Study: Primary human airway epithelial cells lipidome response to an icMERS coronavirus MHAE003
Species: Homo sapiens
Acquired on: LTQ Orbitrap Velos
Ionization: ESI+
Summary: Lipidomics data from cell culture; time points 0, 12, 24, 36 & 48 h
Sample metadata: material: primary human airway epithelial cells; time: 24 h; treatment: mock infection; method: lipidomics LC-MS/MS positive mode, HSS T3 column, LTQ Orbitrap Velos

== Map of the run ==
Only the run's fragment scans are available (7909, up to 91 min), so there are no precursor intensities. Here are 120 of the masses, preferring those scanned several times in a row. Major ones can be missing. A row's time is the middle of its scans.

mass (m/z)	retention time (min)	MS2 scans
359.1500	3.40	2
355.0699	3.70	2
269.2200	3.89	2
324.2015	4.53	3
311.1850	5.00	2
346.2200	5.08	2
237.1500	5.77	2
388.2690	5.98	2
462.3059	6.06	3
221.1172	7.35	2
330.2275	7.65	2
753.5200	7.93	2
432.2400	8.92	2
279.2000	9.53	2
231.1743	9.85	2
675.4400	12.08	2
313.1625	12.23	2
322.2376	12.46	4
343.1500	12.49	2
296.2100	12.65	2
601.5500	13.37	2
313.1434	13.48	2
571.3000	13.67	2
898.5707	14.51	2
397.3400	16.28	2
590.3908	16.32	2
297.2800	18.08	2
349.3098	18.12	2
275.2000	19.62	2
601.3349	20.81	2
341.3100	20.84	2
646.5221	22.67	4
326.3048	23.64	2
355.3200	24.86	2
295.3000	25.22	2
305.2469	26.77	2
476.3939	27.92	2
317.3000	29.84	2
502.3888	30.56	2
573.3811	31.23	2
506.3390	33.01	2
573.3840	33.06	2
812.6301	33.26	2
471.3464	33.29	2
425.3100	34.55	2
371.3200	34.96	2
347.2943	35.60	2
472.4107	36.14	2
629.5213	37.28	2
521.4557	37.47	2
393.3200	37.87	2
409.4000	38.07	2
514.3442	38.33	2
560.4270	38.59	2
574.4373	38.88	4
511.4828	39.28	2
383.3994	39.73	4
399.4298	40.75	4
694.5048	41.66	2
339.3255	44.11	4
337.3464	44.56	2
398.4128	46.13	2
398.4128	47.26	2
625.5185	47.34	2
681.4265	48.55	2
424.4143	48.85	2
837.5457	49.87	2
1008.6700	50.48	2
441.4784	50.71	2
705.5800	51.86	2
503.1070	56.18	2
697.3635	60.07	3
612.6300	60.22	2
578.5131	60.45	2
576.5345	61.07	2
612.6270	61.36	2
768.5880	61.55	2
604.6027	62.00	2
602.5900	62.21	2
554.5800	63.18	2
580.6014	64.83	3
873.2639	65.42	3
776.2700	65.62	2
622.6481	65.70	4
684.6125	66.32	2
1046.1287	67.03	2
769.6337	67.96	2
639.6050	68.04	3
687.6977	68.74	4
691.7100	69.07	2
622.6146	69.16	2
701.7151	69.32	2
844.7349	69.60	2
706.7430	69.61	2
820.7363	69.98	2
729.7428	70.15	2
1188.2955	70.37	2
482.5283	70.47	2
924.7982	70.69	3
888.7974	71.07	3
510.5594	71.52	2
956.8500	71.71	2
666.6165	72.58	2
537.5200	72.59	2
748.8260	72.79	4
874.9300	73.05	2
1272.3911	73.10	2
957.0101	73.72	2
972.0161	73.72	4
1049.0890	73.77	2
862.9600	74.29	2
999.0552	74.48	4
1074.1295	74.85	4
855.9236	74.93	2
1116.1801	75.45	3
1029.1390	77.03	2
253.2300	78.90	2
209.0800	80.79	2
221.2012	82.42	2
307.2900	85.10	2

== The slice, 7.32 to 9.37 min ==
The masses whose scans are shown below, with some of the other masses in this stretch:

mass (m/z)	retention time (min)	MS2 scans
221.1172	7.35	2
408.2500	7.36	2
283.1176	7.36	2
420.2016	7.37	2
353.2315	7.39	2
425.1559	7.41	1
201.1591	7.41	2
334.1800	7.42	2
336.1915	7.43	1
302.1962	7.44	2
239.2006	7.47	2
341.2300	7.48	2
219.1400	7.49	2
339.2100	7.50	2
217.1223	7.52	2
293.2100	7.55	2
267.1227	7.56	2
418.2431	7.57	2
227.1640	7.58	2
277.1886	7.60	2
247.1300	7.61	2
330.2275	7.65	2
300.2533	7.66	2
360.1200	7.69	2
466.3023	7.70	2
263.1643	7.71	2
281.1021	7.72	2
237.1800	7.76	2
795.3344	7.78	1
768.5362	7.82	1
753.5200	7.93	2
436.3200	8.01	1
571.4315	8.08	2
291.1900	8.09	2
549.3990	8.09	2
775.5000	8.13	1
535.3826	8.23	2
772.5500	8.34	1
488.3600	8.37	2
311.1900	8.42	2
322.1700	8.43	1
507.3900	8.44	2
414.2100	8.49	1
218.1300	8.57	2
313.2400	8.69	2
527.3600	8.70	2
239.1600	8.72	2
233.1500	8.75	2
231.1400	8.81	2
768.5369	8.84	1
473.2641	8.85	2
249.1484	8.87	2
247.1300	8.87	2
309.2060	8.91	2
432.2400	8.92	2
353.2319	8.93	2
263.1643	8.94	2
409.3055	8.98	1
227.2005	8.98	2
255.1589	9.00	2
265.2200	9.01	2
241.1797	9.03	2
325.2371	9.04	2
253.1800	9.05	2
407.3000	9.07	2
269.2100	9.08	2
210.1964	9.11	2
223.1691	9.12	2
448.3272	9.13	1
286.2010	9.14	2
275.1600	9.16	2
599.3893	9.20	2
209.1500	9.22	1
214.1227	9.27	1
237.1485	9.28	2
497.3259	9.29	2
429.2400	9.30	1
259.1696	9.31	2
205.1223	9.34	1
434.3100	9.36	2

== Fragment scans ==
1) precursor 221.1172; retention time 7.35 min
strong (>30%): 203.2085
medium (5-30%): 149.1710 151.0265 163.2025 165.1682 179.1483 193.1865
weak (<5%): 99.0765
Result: The ion is C13H17O3+. This scan alone may not settle the call. Some main peaks are unassigned, so the spectrum may be mixed.

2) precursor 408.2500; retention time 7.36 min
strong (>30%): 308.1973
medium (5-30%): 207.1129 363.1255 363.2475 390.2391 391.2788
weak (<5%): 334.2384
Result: Candidate ion formulas, none certain: C21H34N3O5+, score 0.14. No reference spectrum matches.

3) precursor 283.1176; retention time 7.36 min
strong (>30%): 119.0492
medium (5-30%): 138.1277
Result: C14H19O6+; most likely C14H18O6 as [M+H]+. No structure assigned. This scan alone may not settle the call. Estimated probability 0.88.
Peaks:
119.0492: C8H7O+ (C6H12O5 lost)

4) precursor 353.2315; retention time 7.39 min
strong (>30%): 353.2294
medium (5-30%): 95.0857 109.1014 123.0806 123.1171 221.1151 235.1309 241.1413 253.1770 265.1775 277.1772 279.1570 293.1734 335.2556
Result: By mass alone: 123.1171 C9H15+, 109.1014 C8H13+, 95.0857 C7H11+. No formula scored well. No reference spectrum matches.

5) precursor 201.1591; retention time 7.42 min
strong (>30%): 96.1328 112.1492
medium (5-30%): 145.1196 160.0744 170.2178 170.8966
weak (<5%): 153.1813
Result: C10H21N2O2+; most likely C10H20N2O2 as [M+H]+. No structure assigned. Some main peaks are unassigned, so the spectrum may be mixed.

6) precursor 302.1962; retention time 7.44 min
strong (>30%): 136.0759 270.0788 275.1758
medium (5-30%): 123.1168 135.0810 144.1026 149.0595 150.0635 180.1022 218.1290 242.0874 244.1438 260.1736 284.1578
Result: By mass alone: 144.1026 C7H14NO2+, 123.1168 C9H15+. No formula scored well. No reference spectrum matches.

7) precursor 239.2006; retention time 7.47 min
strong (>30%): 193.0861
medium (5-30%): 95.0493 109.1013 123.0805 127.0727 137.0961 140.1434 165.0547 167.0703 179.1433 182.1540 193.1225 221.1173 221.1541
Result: Tentative composition C15H27O2+. This ion alone may not settle the call. Some main peaks are unassigned, so the spectrum may be mixed.

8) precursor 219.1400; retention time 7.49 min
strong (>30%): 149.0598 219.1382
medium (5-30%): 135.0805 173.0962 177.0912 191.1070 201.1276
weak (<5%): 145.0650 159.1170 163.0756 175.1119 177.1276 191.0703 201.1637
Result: C14H19O2+; most likely C14H18O2 as [M+H]+. No structure assigned. Estimated probability 0.81.
Peaks:
135.0805: C9H11O+ (C5H8O lost)
145.0650: C10H9O+ (C4H10O lost)
149.0598: C9H9O2+ (C5H10 lost)
159.1170: C12H15+ (C2H4O2 lost)
163.0756: C10H11O2+ (C4H8 lost)
173.0962: C12H13O+ (C2H6O lost)
175.1119: C12H15O+ (C2H4O lost)
177.0912: C11H13O2+ (C3H6 lost)
177.1276: C12H17O+ (C2H2O lost)
191.1070: C12H15O2+ (C2H4 lost)
201.1276: C14H17O+ (H2O lost)
219.1382: C14H19O2+ precursor

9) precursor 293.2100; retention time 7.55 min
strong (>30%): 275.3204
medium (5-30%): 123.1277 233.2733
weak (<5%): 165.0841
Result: The ion is C18H29O3+. This scan alone may not settle the call. Some main peaks are unassigned, so the spectrum may be mixed.

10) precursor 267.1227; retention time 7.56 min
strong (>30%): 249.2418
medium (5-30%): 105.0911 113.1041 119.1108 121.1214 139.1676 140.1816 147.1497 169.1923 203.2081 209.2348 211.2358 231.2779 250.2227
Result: Tentative composition C14H19O5+. This scan alone may not settle the call. Some main peaks are unassigned, so the spectrum may be mixed.

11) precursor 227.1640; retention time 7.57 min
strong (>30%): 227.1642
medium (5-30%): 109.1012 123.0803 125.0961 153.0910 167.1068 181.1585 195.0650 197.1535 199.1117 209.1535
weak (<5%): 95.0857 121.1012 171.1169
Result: C13H23O3+; most likely C13H22O3 as [M+H]+. No structure assigned. Estimated probability 0.92.
Peaks:
95.0857: C7H11+ (C6H12O3 lost)
109.1012: C8H13+ (C5H10O3 lost)
121.1012: C9H13+ (C4H10O3 lost)
123.0803: C8H11O+ (C5H12O2 lost)
125.0961: C8H13O+ (C5H10O2 lost)
153.0910: C9H13O2+ (C4H10O lost)
167.1068: C10H15O2+ (C3H8O lost)
181.1585: C12H21O+ (CH2O2 lost)
197.1535: C12H21O2+ (CH2O lost)
209.1535: C13H21O2+ (H2O lost)
227.1642: C13H23O3+ precursor

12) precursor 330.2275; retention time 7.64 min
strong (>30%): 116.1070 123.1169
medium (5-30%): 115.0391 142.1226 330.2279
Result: C17H32NO5+; most likely C17H31NO5 as [M+H]+. No structure assigned. Estimated probability 0.96.
Peaks:
115.0391: C5H7O3+
116.1070: C6H14NO+
123.1169: C9H15+
142.1226: C8H16NO+ (C9H16O4 lost)
330.2279: C17H32NO5+ precursor
Candidates for C17H31NO5 [M+H]+, with the chance of each:
COCCN1C(C)(C)CC(OC(=O)CCCC(=O)O)CC1(C)C (in silico) 9%
COCCN1C(C)(C)CC(OC(=O)CCC(=O)OC)CC1(C)C (in silico) 6%
none of these 85%

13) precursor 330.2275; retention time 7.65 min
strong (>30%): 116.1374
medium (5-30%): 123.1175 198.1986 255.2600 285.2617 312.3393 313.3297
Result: The ion is C17H32NO5+. This scan alone may not settle the call. Some main peaks are unassigned, so the spectrum may be mixed.

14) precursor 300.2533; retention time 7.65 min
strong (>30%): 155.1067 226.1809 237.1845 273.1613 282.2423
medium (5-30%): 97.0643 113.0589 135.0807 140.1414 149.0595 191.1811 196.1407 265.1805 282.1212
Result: C17H34NO3+; most likely C17H33NO3 as [M+H]+. No structure assigned. Estimated probability 0.90.
Peaks:
97.0643: C6H9O+
113.0589: C6H9O2+ (C11H25NO lost)
135.0807: C9H11O+
155.1067: C9H15O2+ (C8H19NO lost)
226.1809: C13H24NO2+ (C4H10O lost)
237.1845: C15H25O2+
282.2423: C17H32NO2+ (H2O lost)

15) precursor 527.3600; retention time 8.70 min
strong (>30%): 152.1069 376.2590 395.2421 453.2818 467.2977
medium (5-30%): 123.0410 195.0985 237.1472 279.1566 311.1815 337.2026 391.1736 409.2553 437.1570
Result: No formula scored well. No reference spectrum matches.

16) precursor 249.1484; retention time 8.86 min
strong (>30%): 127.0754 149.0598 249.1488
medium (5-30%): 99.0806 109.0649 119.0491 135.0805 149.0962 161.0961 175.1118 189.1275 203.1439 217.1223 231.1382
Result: The ion is C15H21O3+. Estimated probability 0.92.
Peaks:
99.0806: C6H11O+ (C9H10O2 lost)
109.0649: C7H9O+ (C8H12O2 lost)
119.0491: C8H7O+ (C7H14O2 lost)
127.0754: C7H11O2+ (C8H10O lost)
135.0805: C9H11O+ (C6H10O2 lost)
149.0598: C9H9O2+ (C6H12O lost)
149.0962: C10H13O+ (C5H8O2 lost)
161.0961: C11H13O+ (C4H8O2 lost)
175.1118: C12H15O+ (C3H6O2 lost)
189.1275: C13H17O+ (C2H4O2 lost)
203.1439: C14H19O+ (CH2O2 lost)
217.1223: C14H17O2+ (CH4O lost)
231.1382: C15H19O2+ (H2O lost)
249.1488: C15H21O3+ precursor

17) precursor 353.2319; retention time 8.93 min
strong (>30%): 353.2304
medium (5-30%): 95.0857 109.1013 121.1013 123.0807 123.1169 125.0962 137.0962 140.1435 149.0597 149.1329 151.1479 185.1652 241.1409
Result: The ion is C20H33O5+. Estimated probability 0.97.
Peaks:
95.0857: C7H11+
109.1013: C8H13+
121.1013: C9H13+
123.0807: C8H11O+
123.1169: C9H15+
125.0962: C8H13O+
137.0962: C9H13O+
149.0597: C9H9O2+
149.1329: C11H17+
151.1479: C11H19+
353.2304: C20H33O5+ precursor

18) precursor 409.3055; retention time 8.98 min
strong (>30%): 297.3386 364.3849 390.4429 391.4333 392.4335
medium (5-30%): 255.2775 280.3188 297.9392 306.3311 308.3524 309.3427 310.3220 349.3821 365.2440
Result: Tentative composition C23H41N2O4+. This scan alone may not settle the call. Some main peaks are unassigned, so the spectrum may be mixed.

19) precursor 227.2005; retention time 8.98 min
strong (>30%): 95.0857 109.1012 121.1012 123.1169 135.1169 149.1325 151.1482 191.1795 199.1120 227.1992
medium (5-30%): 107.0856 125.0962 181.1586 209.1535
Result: C14H27O2+; most likely C14H26O2 as [M+H]+. No structure assigned. Estimated probability 0.99.
Peaks:
95.0857: C7H11+ (C7H16O2 lost)
107.0856: C8H11+
109.1012: C8H13+ (C6H14O2 lost)
121.1012: C9H13+
123.1169: C9H15+ (C5H12O2 lost)
125.0962: C8H13O+ (C6H14O lost)
149.1325: C11H17+
151.1482: C11H19+ (C3H8O2 lost)
181.1586: C12H21O+ (C2H6O lost)
191.1795: C14H23+ (2 H2O lost)
227.1992: C14H27O2+ precursor

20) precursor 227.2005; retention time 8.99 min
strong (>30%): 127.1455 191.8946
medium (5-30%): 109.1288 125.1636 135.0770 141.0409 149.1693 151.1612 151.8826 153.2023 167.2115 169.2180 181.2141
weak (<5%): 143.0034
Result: The ion is C14H27O2+. This scan alone may not settle the call. Some main peaks are unassigned, so the spectrum may be mixed.

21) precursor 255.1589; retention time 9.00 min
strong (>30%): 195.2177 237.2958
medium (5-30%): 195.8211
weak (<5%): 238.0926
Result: The ion is C14H23O4+. This scan alone may not settle the call. Some main peaks are unassigned, so the spectrum may be mixed.

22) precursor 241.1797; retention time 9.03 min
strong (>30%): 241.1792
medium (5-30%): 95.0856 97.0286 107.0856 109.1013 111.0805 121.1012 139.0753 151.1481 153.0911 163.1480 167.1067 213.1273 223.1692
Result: The ion is C14H25O3+. Estimated probability 1.00.
Peaks:
95.0856: C7H11+ (C7H14O3 lost)
97.0286: C5H5O2+ (C9H20O lost)
107.0856: C8H11+ (C6H14O3 lost)
109.1013: C8H13+ (C6H12O3 lost)
111.0805: C7H11O+ (C7H14O2 lost)
121.1012: C9H13+ (C5H12O3 lost)
139.0753: C8H11O2+ (C6H14O lost)
151.1481: C11H19+ (C3H6O3 lost)
153.0911: C9H13O2+ (C5H12O lost)
163.1480: C12H19+ (C2H6O3 lost)
167.1067: C10H15O2+ (C4H10O lost)
223.1692: C14H23O2+ (H2O lost)
241.1792: C14H25O3+ precursor

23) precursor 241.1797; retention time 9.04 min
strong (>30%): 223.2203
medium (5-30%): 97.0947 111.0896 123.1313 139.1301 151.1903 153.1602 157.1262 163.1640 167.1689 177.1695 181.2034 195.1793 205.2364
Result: The ion is C14H25O3+. This scan alone may not settle the call. Some main peaks are unassigned, so the spectrum may be mixed.

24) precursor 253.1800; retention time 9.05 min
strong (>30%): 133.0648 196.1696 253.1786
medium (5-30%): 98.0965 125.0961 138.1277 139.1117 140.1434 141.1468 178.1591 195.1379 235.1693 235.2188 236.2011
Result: Tentative composition C15H25O3+. The call may need more than this one scan. Estimated probability 0.63.
Peaks:
125.0961: C8H13O+ (C7H12O2 lost)
133.0648: C9H9O+
139.1117: C9H15O+ (C6H10O2 lost)
195.1379: C12H19O2+ (C3H6O lost)
235.1693: C15H23O2+ (H2O lost)
253.1786: C15H25O3+ precursor

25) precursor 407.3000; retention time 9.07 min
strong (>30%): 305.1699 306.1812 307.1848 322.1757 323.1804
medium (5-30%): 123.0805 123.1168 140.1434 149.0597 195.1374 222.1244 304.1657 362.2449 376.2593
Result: Tentative composition C22H39N4O3+. This scan alone may not settle the call.

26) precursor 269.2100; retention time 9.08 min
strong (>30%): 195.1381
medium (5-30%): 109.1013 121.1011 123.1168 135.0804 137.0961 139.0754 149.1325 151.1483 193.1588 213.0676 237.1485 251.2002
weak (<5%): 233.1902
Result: The ion is C16H29O3+. Estimated probability 0.96.
Peaks:
109.1013: C8H13+ (C8H16O3 lost)
121.1011: C9H13+ (C7H16O3 lost)
123.1168: C9H15+ (C7H14O3 lost)
135.0804: C9H11O+
137.0961: C9H13O+ (C7H16O2 lost)
139.0754: C8H11O2+ (C8H18O lost)
149.1325: C11H17+ (C5H12O3 lost)
151.1483: C11H19+ (C5H10O3 lost)
193.1588: C13H21O+ (C3H8O2 lost)
195.1381: C12H19O2+ (C4H10O lost)
233.1902: C16H25O+ (2 H2O lost)
251.2002: C16H27O2+ (H2O lost)

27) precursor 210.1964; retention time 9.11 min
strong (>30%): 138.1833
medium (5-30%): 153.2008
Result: The ion is C12H24N3+. This scan alone may not settle the call. Some main peaks are unassigned, so the spectrum may be mixed.

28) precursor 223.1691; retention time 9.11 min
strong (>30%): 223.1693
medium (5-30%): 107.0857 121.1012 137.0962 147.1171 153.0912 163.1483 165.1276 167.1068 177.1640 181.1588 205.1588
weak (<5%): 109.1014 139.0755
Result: The ion is C14H23O2+. Estimated probability 1.00.
Peaks:
107.0857: C8H11+ (C6H12O2 lost)
109.1014: C8H13+ (C6H10O2 lost)
121.1012: C9H13+ (C5H10O2 lost)
137.0962: C9H13O+ (C5H10O lost)
139.0755: C8H11O2+ (C6H12 lost)
147.1171: C11H15+ (C3H8O2 lost)
153.0912: C9H13O2+ (C5H10 lost)
163.1483: C12H19+ (C2H4O2 lost)
165.1276: C11H17O+ (C3H6O lost)
167.1068: C10H15O2+ (C4H8 lost)
177.1640: C13H21+ (CH2O2 lost)
181.1588: C12H21O+ (C2H2O lost)
205.1588: C14H21O+ (H2O lost)
223.1693: C14H23O2+ precursor

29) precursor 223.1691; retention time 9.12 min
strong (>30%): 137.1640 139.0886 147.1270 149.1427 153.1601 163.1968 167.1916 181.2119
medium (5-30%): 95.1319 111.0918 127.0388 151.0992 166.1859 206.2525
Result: The ion is C14H23O2+. This scan alone may not settle the call. Some main peaks are unassigned, so the spectrum may be mixed.

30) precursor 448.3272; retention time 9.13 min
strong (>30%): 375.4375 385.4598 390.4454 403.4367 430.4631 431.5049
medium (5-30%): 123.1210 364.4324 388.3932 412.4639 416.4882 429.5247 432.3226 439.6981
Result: Tentative composition C24H42N5O3+. This ion alone may not settle the call. Some main peaks are unassigned, so the spectrum may be mixed.

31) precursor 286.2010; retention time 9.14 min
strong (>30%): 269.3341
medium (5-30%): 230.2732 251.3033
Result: Tentative composition C15H28NO4+. This scan alone may not settle the call. Some main peaks are unassigned, so the spectrum may be mixed.

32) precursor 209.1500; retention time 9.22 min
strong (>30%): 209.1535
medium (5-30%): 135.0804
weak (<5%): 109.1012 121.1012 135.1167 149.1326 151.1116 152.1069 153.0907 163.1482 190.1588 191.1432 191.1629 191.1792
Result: No formula scored well. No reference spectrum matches.

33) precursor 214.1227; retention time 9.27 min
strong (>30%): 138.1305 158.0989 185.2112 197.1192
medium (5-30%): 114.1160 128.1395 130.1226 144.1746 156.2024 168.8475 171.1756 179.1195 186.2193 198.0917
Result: No formula scored well. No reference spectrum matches.

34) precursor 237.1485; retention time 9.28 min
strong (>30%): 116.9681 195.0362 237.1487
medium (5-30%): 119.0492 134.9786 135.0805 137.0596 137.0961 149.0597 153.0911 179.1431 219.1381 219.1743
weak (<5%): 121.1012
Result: C14H21O3+; most likely C14H20O3 as [M+H]+. No structure assigned.

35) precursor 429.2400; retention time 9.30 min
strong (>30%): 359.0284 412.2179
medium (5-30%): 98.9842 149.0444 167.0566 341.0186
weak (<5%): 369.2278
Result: Likely siloxane background ion. This scan alone may not settle the call. Estimated probability 0.93.

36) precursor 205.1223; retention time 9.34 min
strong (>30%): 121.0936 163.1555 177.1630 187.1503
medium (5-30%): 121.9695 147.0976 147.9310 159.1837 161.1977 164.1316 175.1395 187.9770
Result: Tentative composition C13H17O2+. This scan alone may not settle the call. Some main peaks are unassigned, so the spectrum may be mixed.

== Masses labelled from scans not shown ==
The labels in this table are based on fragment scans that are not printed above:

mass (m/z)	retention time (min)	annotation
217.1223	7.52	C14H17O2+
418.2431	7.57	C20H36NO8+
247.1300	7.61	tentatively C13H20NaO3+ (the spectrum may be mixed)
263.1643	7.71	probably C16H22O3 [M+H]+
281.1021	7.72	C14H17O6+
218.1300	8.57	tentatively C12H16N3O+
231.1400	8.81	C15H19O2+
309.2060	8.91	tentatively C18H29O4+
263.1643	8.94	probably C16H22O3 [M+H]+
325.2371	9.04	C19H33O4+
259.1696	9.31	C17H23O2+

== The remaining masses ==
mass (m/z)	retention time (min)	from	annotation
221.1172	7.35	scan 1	probably C13H17O3+ (the spectrum may be mixed)
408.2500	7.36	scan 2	unlabelled
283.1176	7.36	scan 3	probably C14H18O6 [M+H]+
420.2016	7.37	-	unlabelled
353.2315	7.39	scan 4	unlabelled
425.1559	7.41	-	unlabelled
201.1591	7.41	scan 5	probably C10H20N2O2 [M+H]+ (the spectrum may be mixed)
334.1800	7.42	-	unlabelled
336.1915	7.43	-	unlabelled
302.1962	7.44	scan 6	unlabelled
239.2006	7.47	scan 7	tentatively C15H27O2+ (the spectrum may be mixed)
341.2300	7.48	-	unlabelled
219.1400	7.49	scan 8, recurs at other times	probably C14H18O2 [M+H]+ (perhaps background, or a peak's tail)
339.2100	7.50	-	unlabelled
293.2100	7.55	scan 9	probably C18H29O3+ (the spectrum may be mixed)
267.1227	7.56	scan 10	tentatively C14H19O5+ (the spectrum may be mixed)
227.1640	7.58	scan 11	probably C13H22O3 [M+H]+
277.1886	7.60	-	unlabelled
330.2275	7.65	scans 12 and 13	probably C17H31NO5 [M+H]+
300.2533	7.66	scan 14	probably C17H33NO3 [M+H]+
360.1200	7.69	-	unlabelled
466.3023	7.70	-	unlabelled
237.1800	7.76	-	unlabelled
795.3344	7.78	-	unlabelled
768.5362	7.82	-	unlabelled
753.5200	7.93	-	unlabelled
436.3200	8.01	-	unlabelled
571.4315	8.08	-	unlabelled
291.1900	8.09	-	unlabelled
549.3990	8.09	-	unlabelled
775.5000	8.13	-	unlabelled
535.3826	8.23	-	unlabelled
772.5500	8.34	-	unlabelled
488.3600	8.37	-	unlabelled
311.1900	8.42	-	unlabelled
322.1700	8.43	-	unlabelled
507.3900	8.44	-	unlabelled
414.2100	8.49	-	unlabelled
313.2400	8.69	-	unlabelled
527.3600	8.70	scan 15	unlabelled
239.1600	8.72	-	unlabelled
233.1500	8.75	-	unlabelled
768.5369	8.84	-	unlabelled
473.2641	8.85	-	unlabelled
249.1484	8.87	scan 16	C15H21O3+
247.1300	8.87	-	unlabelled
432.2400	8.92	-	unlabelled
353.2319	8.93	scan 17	C20H33O5+
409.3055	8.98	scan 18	tentatively C23H41N2O4+ (the spectrum may be mixed)
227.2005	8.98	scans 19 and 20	probably C14H26O2 [M+H]+
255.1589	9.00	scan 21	probably C14H23O4+ (the spectrum may be mixed)
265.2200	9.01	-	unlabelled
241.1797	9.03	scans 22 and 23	C14H25O3+
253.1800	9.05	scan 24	tentatively C15H25O3+
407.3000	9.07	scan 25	tentatively C22H39N4O3+
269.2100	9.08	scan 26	C16H29O3+
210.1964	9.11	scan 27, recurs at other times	probably C12H24N3+ (the spectrum may be mixed) (perhaps background, or a peak's tail)
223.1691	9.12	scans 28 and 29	C14H23O2+
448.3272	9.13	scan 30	tentatively C24H42N5O3+ (the spectrum may be mixed)
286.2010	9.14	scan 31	tentatively C15H28NO4+ (the spectrum may be mixed)
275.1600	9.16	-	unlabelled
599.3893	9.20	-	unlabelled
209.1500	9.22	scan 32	unlabelled
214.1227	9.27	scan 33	unlabelled
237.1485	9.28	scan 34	probably C14H20O3 [M+H]+
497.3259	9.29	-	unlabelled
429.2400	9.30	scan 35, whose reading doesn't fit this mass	unlabelled
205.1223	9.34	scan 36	tentatively C13H17O2+ (the spectrum may be mixed)
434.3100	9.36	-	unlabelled